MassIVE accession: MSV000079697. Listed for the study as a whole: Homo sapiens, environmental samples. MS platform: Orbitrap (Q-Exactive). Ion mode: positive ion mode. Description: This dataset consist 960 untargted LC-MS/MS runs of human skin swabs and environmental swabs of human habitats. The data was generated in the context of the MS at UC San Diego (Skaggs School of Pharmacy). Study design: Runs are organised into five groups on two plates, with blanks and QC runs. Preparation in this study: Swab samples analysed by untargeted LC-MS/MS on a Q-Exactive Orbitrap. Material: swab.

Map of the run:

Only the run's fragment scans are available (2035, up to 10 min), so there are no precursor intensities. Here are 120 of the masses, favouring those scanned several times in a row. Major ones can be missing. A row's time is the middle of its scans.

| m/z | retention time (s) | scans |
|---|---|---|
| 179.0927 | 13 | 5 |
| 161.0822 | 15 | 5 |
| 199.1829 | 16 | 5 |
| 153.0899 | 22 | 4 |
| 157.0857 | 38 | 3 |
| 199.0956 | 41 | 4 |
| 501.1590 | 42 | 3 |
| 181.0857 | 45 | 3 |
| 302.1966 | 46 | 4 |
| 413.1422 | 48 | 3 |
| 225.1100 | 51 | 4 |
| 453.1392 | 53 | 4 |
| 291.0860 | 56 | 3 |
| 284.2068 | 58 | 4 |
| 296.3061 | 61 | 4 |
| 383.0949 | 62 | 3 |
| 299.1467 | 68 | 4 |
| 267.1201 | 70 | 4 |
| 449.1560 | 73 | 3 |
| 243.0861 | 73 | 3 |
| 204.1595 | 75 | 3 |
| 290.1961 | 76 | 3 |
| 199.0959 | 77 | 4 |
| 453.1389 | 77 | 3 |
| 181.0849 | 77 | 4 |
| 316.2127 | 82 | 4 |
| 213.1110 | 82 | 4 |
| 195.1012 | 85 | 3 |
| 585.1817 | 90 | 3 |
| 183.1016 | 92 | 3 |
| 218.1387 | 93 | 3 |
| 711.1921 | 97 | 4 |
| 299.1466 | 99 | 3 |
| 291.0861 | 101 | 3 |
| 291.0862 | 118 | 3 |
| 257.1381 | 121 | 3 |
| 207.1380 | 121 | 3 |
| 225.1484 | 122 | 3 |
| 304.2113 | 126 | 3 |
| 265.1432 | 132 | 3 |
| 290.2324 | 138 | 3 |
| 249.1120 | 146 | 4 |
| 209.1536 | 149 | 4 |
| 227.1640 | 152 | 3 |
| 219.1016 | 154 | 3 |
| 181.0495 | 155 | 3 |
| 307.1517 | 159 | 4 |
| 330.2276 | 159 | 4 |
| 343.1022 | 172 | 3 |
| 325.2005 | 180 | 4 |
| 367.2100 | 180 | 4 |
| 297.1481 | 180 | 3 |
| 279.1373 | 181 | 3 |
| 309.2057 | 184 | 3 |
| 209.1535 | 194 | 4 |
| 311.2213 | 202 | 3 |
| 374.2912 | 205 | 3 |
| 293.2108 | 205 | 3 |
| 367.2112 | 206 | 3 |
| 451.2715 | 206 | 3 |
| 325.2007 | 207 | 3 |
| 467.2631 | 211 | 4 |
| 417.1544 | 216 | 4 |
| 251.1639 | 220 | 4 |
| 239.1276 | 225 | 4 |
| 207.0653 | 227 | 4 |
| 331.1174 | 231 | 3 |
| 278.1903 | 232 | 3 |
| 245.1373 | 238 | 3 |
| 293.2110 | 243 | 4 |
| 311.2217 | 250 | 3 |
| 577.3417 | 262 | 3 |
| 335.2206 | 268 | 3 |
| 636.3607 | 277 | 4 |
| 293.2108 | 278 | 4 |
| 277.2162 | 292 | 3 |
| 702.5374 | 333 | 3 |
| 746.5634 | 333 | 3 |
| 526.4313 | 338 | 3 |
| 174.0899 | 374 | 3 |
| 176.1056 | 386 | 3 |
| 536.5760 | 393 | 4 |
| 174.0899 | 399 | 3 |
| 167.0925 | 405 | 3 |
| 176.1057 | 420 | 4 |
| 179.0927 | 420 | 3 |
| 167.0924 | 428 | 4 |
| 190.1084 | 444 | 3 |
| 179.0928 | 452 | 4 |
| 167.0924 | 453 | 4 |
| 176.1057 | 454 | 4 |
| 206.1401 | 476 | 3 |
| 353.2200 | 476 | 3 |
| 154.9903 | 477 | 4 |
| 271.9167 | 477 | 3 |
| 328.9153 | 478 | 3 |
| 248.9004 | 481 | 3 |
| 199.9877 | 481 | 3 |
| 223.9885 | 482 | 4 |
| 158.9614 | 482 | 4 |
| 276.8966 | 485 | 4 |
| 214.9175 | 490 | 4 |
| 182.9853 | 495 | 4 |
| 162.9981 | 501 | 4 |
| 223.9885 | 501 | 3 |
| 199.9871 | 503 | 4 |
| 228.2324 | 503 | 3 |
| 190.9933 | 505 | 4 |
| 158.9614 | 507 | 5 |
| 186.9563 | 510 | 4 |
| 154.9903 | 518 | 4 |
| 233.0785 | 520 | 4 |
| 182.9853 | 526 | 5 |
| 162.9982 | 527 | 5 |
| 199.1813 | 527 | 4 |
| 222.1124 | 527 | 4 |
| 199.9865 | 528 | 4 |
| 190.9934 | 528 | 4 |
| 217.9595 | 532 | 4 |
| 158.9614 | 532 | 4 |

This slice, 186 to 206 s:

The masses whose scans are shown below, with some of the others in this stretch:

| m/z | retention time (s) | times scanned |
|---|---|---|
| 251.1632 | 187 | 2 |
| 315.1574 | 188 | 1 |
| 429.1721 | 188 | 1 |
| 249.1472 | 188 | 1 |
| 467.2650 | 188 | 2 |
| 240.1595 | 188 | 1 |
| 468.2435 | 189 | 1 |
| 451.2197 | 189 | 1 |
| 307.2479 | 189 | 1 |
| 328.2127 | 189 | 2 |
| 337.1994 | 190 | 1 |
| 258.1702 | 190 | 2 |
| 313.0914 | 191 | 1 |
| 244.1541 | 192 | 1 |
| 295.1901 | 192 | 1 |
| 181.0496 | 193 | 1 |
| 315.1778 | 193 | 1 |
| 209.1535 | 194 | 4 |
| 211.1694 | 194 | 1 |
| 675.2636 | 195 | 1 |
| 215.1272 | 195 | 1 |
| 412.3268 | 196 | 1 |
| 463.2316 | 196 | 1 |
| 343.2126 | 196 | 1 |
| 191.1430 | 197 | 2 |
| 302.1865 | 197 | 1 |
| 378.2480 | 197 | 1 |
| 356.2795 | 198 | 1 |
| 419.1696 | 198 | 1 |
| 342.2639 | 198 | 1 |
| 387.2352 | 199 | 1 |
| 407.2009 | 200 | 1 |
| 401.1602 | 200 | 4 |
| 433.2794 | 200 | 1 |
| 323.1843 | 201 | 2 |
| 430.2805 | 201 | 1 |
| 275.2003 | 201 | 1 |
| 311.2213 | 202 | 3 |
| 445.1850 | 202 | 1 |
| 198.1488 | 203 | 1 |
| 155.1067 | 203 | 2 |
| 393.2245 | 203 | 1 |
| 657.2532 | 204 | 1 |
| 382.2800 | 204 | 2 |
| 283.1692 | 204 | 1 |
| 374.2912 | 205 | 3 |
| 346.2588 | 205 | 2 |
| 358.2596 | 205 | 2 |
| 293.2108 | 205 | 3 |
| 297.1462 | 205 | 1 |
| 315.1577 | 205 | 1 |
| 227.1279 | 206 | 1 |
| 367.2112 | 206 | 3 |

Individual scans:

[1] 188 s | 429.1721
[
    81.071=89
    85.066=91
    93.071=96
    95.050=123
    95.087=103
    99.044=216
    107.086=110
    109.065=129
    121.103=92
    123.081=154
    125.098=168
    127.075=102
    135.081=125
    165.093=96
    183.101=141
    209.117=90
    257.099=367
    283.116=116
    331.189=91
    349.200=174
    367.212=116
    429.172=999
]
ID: Best ion formula, uncertain: C18H30NaO10+. This scan alone may not settle the call. Estimated probability 0.64.
Assigned peaks:
95.050 C6H7O+
99.044 C5H7O2+
107.086 C8H11+
109.065 C7H9O+
127.075 C7H11O2+
183.101 C10H15O3+
209.117 C12H17O3+
257.099 C10H18NaO6+
283.116 C12H20NaO6+
429.172 precursor

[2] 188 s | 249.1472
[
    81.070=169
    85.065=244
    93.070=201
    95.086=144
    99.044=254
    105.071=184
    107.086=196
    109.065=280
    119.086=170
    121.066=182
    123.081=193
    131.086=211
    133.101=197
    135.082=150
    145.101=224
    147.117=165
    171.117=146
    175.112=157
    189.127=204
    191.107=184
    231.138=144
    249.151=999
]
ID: Fragments with one fitting formula: 171.117 C13H15+, 147.117 C11H15+, 145.101 C11H13+, 133.101 C10H13+, 131.086 C10H11+, 119.086 C9H11+, 109.065 C7H9O+, 107.086 C8H11+, 99.044 C5H7O2+, 95.086 C7H11+, 93.070 C7H9+, 85.065 C5H9O+, 81.070 C6H9+.

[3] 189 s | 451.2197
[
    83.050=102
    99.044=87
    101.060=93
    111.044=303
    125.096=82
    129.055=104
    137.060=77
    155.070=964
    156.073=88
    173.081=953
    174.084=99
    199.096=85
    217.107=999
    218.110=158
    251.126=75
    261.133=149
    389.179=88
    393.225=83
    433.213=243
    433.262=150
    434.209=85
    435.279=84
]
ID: Ion C20H35O11+, likely [M+H]+ of C20H34O11; structure open. Estimated probability 0.97.
Assigned peaks:
83.050 C5H7O+
99.044 C5H7O2+
101.060 C5H9O2+
111.044 C6H7O2+
129.055 C6H9O3+
137.060 C8H9O2+
155.070 C8H11O3+
173.081 C8H13O4+
199.096 C10H15O4+
217.107 C10H17O5+
261.133 C12H21O6+
389.179 C18H29O9+ loss of C2H6O2
Possible structures for C20H34O11 [M+H]+ (probability):
O=C(O)CCCCC(=O)OCCOCCOC(=O)CCCCC(=O)OCCOCCO (in silico): 0.08
O=C(CCCCC(=O)OCCOCCOC(=O)CCCCC(=O)OCCO)OCCO (in silico): 0.06
something else: 0.86

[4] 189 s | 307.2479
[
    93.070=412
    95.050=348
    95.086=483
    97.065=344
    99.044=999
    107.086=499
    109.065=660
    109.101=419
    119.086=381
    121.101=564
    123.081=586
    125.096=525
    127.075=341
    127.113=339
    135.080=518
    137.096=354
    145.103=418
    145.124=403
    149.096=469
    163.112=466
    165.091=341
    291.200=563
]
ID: Candidate ion formulas, none certain: C16H35O5+, score 0.74. Top candidate: [M+H]+ of C16H34O5. Under C16H35O5+: fragments: 163.112 C11H15O+, 137.096 C9H13O+, 127.075 C7H11O2+, 119.086 C9H11+, 109.101 C8H13+, 109.065 C7H9O+, 107.086 C8H11+, 99.044 C5H7O2+, 97.065 C6H9O+, 95.086 C7H11+, 95.050 C6H7O+, 93.070 C7H9+.

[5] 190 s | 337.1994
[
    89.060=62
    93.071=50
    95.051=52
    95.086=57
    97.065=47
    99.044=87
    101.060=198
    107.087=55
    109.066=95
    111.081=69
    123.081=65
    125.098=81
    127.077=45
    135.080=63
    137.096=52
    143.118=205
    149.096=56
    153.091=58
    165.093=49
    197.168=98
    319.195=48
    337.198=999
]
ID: Fragments with one fitting formula: 143.118 C7H15N2O+, 137.096 C9H13O+, 111.081 C7H11O+, 101.060 C5H9O2+, 99.044 C5H7O2+, 97.065 C6H9O+, 95.086 C7H11+, 89.060 C4H9O2+.

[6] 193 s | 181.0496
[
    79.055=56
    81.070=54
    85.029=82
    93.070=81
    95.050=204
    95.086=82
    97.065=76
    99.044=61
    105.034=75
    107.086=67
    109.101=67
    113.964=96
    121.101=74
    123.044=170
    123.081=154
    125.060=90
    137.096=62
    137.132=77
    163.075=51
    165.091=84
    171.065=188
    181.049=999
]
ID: [M+H-H2O]+ of C9H10O5; probably Syringic acid, COc1cc(C(=O)O)cc(OC)c1O or a near isomer.

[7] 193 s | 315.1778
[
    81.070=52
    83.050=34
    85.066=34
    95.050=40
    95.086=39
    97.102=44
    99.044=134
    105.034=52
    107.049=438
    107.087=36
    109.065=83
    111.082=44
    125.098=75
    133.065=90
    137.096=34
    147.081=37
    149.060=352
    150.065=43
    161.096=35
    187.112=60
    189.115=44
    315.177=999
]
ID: Fragments with one fitting formula: 137.096 C9H13O+, 109.065 C7H9O+, 107.049 C7H7O+, 99.044 C5H7O2+, 97.102 C7H13+, 95.086 C7H11+, 95.050 C6H7O+, 83.050 C5H7O+, 81.070 C6H9+. Candidate ion formulas, none certain: C14H28NaO6+, score 0.11.

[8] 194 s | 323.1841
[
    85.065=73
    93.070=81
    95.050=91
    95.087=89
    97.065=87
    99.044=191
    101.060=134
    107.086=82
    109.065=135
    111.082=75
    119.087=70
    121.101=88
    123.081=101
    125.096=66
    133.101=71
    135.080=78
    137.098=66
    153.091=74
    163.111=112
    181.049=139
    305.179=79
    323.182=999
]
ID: Fragments with one fitting formula: 163.111 C11H15O+, 133.101 C10H13+, 109.065 C7H9O+, 107.086 C8H11+, 101.060 C5H9O2+, 99.044 C5H7O2+, 97.065 C6H9O+, 95.050 C6H7O+, 93.070 C7H9+, 85.065 C5H9O+. Candidate ion formulas, none certain: C18H27O5+, score 0.29. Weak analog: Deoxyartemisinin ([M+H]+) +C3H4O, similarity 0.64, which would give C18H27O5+.

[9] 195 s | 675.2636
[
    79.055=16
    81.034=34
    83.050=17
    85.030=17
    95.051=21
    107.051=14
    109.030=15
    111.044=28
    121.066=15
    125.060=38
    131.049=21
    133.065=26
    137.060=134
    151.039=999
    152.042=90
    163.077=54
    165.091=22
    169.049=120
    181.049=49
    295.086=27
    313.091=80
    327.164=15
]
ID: Tentatively COc1cc(CC(CO)C(CO)Cc2ccc(OC3OC(COC(=O)c4ccc(O)c(OC)c4)C(O)C(O)C3O)c(OC)c2)ccc1O or a related isomer (C34H42O14, [M+H]+). Estimated probability 0.52.
Assigned peaks:
137.060 C8H9O2+
151.039 C8H7O3+
169.049 C8H9O4+
181.049 C9H9O4+
313.091 C14H17O8+
Possible structures for C34H42O14 [M+H]+ (probability):
COc1cc(CC(CO)C(CO)Cc2ccc(OC3OC(COC(=O)c4ccc(O)c(OC)c4)C(O)C(O)C3O)c(OC)c2)ccc1O: 0.41
something else: 0.59

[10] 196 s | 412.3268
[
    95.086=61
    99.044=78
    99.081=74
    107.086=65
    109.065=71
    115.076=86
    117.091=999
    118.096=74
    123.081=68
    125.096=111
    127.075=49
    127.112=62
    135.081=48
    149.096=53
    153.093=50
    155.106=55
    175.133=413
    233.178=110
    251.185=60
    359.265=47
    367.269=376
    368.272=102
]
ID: Best ion formula, uncertain: C20H46NO7+. Estimated probability 0.56.
Assigned peaks:
95.086 C7H11+
99.044 C5H7O2+
99.081 C6H11O+
107.086 C8H11+
109.065 C7H9O+
115.076 C6H11O2+
117.091 C6H13O2+
127.075 C7H11O2+
127.112 C8H15O+
155.106 C9H15O2+
175.133 C9H19O3+
251.185 C12H27O5+
367.269 C18H39O7+ loss of C2H7N
Possible structures for C20H42O7 [M+NH4]+ (probability):
CCOCC(C)OCC(C)OCC(C)OCC(C)OCC(C)OCC(C)O: 0.21
CCOC(C)COC(C)COC(C)COC(C)COC(C)COC(C)CO: 0.09
something else: 0.70

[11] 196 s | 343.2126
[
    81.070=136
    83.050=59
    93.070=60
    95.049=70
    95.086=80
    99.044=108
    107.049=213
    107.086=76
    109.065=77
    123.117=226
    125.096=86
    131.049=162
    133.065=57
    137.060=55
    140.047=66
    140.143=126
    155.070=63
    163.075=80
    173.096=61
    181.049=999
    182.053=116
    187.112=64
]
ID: Best ion formula, uncertain: C18H31O6+. This scan alone may not settle the call. Estimated probability 0.71.
Assigned peaks:
81.070 C6H9+
83.050 C5H7O+
93.070 C7H9+
95.049 C6H7O+
95.086 C7H11+
99.044 C5H7O2+
107.049 C7H7O+
107.086 C8H11+
109.065 C7H9O+
123.117 C9H15+
131.049 C9H7O+
133.065 C9H9O+
137.060 C8H9O2+
155.070 C8H11O3+
163.075 C10H11O2+
173.096 C12H13O+
181.049 C9H9O4+
187.112 C13H15O+

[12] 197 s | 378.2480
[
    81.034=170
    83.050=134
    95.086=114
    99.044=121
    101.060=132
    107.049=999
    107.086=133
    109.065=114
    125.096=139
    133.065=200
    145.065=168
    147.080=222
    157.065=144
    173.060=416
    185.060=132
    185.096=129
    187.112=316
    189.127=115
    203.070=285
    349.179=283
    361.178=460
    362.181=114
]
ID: Ion C18H36NO7+, likely [M+NH4]+ of C18H32O7; structure open. This scan alone may not settle the call. Estimated probability 0.83.
Assigned peaks:
81.034 C5H5O+
83.050 C5H7O+
95.086 C7H11+
99.044 C5H7O2+
101.060 C5H9O2+
107.049 C7H7O+
107.086 C8H11+
109.065 C7H9O+
133.065 C9H9O+
145.065 C10H9O+
147.080 C10H11O+
157.065 C11H9O+
173.060 C11H9O2+
185.060 C12H9O2+
185.096 C13H13O+
187.112 C13H15O+
189.127 C13H17O+
203.070 C12H11O3+

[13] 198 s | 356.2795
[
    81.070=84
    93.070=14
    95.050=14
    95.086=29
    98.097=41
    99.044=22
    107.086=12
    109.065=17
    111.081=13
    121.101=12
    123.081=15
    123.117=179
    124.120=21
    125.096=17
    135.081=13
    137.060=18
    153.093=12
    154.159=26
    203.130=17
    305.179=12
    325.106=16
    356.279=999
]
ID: Ion C20H38NO4+, likely [M+H]+ of C20H37NO4; structure open. Estimated probability 0.86.
Assigned peaks:
81.070 C6H9+
93.070 C7H9+
95.050 C6H7O+
95.086 C7H11+
98.097 C6H12N+
99.044 C5H7O2+
107.086 C8H11+
109.065 C7H9O+
111.081 C7H11O+
123.117 C9H15+
137.060 C8H9O2+
154.159 C10H20N+
356.279 precursor
Possible structures for C20H37NO4 [M+H]+ (probability):
CN1C(C)(C)CC(OC(=O)CCCCCCCCC(=O)O)CC1(C)C: 0.48
CN1C(C)(C)CCC(OC(=O)CCCCCCCCC(=O)O)C1(C)C: 0.04
CN1C(OC(=O)CCCCCCCCC(=O)O)CCC(C)(C)C1(C)C: 0.04
CN1CCC(OC(=O)CCCCCCCCC(=O)O)C(C)(C)C1(C)C: 0.04
CC1C(OC(=O)CCCCCCCCC(=O)O)CC(C)(C)N(C)C1C: 0.04
something else: 0.36

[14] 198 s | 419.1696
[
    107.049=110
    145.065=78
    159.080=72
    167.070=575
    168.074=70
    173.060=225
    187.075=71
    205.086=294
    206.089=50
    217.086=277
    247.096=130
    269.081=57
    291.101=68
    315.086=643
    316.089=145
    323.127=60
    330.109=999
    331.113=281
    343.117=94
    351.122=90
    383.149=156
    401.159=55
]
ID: [M+H]+ of C22H26O8; probably syringaresinol, COc1cc(C2OCC3C(c4cc(OC)c(O)c(OC)c4)OCC23)cc(OC)c1O or a near isomer. Estimated probability 0.80.
Assigned peaks:
107.049 C7H7O+
145.065 C10H9O+
159.080 C11H11O+
167.070 C9H11O3+
173.060 C11H9O2+
187.075 C12H11O2+
205.086 C12H13O3+
217.086 C13H13O3+
247.096 C14H15O4+
269.081 C16H13O4+
291.101 C19H15O3+
315.086 C17H15O6+
323.127 C20H19O4+
330.109 C18H18O6+•
343.117 C19H19O6+ loss of C3H8O2
351.122 C21H19O5+
383.149 C22H23O6+ loss of 2 H2O
401.159 C22H25O7+ loss of H2O
Possible structures for C22H26O8 [M+H]+ (probability):
syringaresinol, COc1cc(C2OCC3C(c4cc(OC)c(O)c(OC)c4)OCC23)cc(OC)c1O: 0.33
something else: 0.67

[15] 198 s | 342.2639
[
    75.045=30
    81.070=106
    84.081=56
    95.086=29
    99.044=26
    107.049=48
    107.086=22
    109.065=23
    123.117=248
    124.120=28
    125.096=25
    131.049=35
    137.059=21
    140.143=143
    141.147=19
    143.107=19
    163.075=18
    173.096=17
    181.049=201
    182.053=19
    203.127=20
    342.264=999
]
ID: Best ion formula, uncertain: C19H36NO4+. Estimated probability 0.58.
Assigned peaks:
75.045 C3H7O2+
81.070 C6H9+
84.081 C5H10N+
95.086 C7H11+
99.044 C5H7O2+
107.049 C7H7O+
107.086 C8H11+
109.065 C7H9O+
123.117 C9H15+
131.049 C9H7O+
137.059 C8H9O2+
140.143 C9H18N+
143.107 C8H15O2+
163.075 C10H11O2+
173.096 C12H13O+
203.127 C10H19O4+
342.264 precursor

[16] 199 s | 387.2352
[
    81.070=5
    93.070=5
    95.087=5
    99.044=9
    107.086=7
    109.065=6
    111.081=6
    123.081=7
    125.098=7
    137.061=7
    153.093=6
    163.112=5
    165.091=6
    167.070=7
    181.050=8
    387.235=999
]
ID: Ion C18H36NaO7+, likely [M+Na]+ of C18H36O7; structure open. This ion alone may not settle the call. Estimated probability 0.92.
Assigned peaks:
81.070 C6H9+
93.070 C7H9+
99.044 C5H7O2+
107.086 C8H11+
109.065 C7H9O+
111.081 C7H11O+
163.112 C11H15O+
165.091 C10H13O2+
167.070 C9H11O3+
387.235 precursor

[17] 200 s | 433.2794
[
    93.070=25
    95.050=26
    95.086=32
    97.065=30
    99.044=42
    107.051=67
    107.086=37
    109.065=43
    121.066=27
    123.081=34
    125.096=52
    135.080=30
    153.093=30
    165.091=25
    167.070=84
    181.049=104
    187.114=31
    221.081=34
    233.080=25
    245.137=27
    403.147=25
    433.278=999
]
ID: Fragments with one fitting formula: 109.065 C7H9O+, 107.086 C8H11+, 99.044 C5H7O2+, 97.065 C6H9O+, 95.086 C7H11+, 95.050 C6H7O+, 93.070 C7H9+.

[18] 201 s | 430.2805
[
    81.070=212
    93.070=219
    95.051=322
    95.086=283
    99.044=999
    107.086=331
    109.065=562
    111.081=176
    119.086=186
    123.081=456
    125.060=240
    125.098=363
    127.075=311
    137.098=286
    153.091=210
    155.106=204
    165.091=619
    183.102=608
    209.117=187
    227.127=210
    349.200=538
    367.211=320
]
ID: Ion C22H40NO7+, likely [M+NH4]+ of C22H36O7; structure open. This scan alone may not settle the call. Estimated probability 0.80.
Assigned peaks:
81.070 C6H9+
93.070 C7H9+
95.086 C7H11+
99.044 C5H7O2+
107.086 C8H11+
109.065 C7H9O+
111.081 C7H11O+
119.086 C9H11+
125.060 C7H9O2+
127.075 C7H11O2+
153.091 C9H13O2+
155.106 C9H15O2+
165.091 C10H13O2+
183.102 C10H15O3+
209.117 C12H17O3+
227.127 C12H19O4+
349.200 C20H29O5+
367.211 C20H31O6+

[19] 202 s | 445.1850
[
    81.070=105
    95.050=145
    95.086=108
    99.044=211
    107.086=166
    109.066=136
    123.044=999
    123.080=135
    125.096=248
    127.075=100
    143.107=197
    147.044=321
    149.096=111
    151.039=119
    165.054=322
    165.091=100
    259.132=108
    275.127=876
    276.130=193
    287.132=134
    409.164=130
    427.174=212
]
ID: Level 4: C24H29O8+.
Assigned peaks:
81.070 C6H9+
95.050 C6H7O+
95.086 C7H11+
99.044 C5H7O2+
107.086 C8H11+
123.044 C7H7O2+
127.075 C7H11O2+
143.107 C8H15O2+
147.044 C9H7O2+
151.039 C8H7O3+
165.054 C9H9O3+
165.091 C10H13O2+
259.132 C16H19O3+
275.127 C16H19O4+
409.164 C24H25O6+ loss of 2 H2O
427.174 C24H27O7+ loss of H2O

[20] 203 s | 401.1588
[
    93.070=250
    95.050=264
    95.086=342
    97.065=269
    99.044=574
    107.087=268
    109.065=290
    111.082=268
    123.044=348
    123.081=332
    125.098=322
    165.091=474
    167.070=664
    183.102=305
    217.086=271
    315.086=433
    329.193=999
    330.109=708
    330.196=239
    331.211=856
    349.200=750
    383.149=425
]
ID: The ion is C22H25O7+. This scan alone may not settle the call. Estimated probability 0.96.
Assigned peaks:
93.070 C7H9+
95.050 C6H7O+
95.086 C7H11+
97.065 C6H9O+
99.044 C5H7O2+
109.065 C7H9O+
123.044 C7H7O2+
165.091 C10H13O2+
167.070 C9H11O3+
183.102 C10H15O3+
217.086 C13H13O3+
315.086 C17H15O6+ loss of C5H10O
330.109 C18H18O6+•
383.149 C22H23O6+ loss of H2O

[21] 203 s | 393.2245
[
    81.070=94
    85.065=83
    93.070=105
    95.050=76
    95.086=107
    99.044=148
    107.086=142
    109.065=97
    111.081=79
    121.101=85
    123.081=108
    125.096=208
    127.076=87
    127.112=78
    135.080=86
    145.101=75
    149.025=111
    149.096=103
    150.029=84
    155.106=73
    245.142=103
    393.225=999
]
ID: Ion C20H34NaO6+, likely [M+Na]+ of C20H34O6; structure open. This scan alone may not settle the call. Estimated probability 0.72.
Assigned peaks:
81.070 C6H9+
85.065 C5H9O+
93.070 C7H9+
95.050 C6H7O+
95.086 C7H11+
99.044 C5H7O2+
107.086 C8H11+
109.065 C7H9O+
111.081 C7H11O+
127.076 C7H11O2+
127.112 C8H15O+
145.101 C11H13+
155.106 C9H15O2+
393.225 precursor

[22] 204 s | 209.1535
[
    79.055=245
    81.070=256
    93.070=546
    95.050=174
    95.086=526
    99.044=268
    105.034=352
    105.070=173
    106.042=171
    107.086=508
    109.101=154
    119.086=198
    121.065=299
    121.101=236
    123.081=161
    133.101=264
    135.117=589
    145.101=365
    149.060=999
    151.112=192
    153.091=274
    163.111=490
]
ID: The ion is C13H21O2+. Estimated probability 1.00.
Assigned peaks:
79.055 C6H7+
81.070 C6H9+
93.070 C7H9+
95.050 C6H7O+
95.086 C7H11+
99.044 C5H7O2+
105.034 C7H5O+
105.070 C8H9+
106.042 C7H6O+•
107.086 C8H11+
109.101 C8H13+
119.086 C9H11+ loss of C4H10O2
121.065 C8H9O+ loss of C5H12O
133.101 C10H13+ loss of C3H8O2
135.117 C10H15+ loss of C3H6O2
145.101 C11H13+
151.112 C10H15O+ loss of C3H6O
153.091 C9H13O2+ loss of C4H8
163.111 C11H15O+ loss of C2H6O

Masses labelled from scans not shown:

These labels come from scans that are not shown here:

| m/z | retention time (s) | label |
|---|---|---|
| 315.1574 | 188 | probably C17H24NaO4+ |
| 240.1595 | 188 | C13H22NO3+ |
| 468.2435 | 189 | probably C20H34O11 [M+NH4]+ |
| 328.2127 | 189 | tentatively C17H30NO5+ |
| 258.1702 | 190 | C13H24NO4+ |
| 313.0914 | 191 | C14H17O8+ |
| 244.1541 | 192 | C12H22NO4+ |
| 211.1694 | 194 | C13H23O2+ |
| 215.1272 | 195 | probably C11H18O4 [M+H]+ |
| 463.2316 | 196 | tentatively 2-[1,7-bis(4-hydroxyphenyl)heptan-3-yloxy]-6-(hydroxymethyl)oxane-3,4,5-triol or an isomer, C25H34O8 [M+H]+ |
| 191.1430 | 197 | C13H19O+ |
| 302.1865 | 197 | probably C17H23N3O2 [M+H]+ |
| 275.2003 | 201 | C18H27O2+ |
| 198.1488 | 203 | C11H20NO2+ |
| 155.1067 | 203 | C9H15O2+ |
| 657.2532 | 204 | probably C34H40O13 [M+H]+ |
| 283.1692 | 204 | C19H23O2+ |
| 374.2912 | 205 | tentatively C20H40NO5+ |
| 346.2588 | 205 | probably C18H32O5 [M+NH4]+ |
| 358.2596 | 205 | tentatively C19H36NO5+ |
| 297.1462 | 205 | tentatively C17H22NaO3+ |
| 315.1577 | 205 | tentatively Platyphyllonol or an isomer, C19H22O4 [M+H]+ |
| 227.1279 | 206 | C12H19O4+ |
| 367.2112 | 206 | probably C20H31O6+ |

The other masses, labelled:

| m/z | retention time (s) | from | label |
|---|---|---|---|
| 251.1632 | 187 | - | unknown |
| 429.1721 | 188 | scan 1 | tentatively C18H30NaO10+ |
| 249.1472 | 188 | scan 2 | unknown |
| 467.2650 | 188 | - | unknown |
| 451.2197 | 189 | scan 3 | probably C20H34O11 [M+H]+ |
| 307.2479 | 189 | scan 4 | unknown |
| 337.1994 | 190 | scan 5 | unknown |
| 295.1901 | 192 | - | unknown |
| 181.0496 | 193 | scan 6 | likely Syringic acid or an isomer, C9H10O5 [M+H-H2O]+ |
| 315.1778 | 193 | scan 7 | unknown |
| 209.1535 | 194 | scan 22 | C13H21O2+ |
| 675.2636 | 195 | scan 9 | tentatively COc1cc(CC(CO)C(CO)Cc2ccc(OC3OC(COC(=O)c4ccc(O)c(OC)c4)C(O)C(O)C3O)c(OC)c2)ccc1O or an isomer, C34H42O14 [M+H]+ |
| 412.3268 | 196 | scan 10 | tentatively C20H46NO7+ |
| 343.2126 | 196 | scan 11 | tentatively C18H31O6+ |
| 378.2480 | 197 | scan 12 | probably C18H32O7 [M+NH4]+ |
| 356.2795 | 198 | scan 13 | probably C20H37NO4 [M+H]+ |
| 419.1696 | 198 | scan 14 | likely syringaresinol or an isomer, C22H26O8 [M+H]+ |
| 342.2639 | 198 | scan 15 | tentatively C19H36NO4+ |
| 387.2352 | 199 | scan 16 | probably C18H36O7 [M+Na]+ |
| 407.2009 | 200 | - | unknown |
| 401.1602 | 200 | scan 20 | probably C22H25O7+ |
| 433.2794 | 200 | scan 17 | unknown |
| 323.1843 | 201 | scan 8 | unknown |
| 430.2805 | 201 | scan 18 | probably C22H36O7 [M+NH4]+ |
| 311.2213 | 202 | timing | probably [M+H-H2O]+ of the molecule that gives 346.2588 (C18H32O5) |
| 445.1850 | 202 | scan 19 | C24H29O8+ |
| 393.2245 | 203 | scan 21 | probably C20H34O6 [M+Na]+ |
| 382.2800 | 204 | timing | probably [M+NH4]+ of the molecule that gives 387.2352 (C18H36O7) |
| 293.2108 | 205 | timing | probably [M+H-2H2O]+ of the molecule that gives 346.2588 (C18H32O5) |

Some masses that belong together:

- At 199 s, 2 masses probably come from one molecule, C18H36O7: 387.2352 [M+Na]+ and 382.2800 [M+NH4]+.
- At 205 s, 3 masses probably come from one molecule, C18H32O5: 346.2588 [M+NH4]+, 311.2213 [M+H-H2O]+ and 293.2108 [M+H-2H2O]+.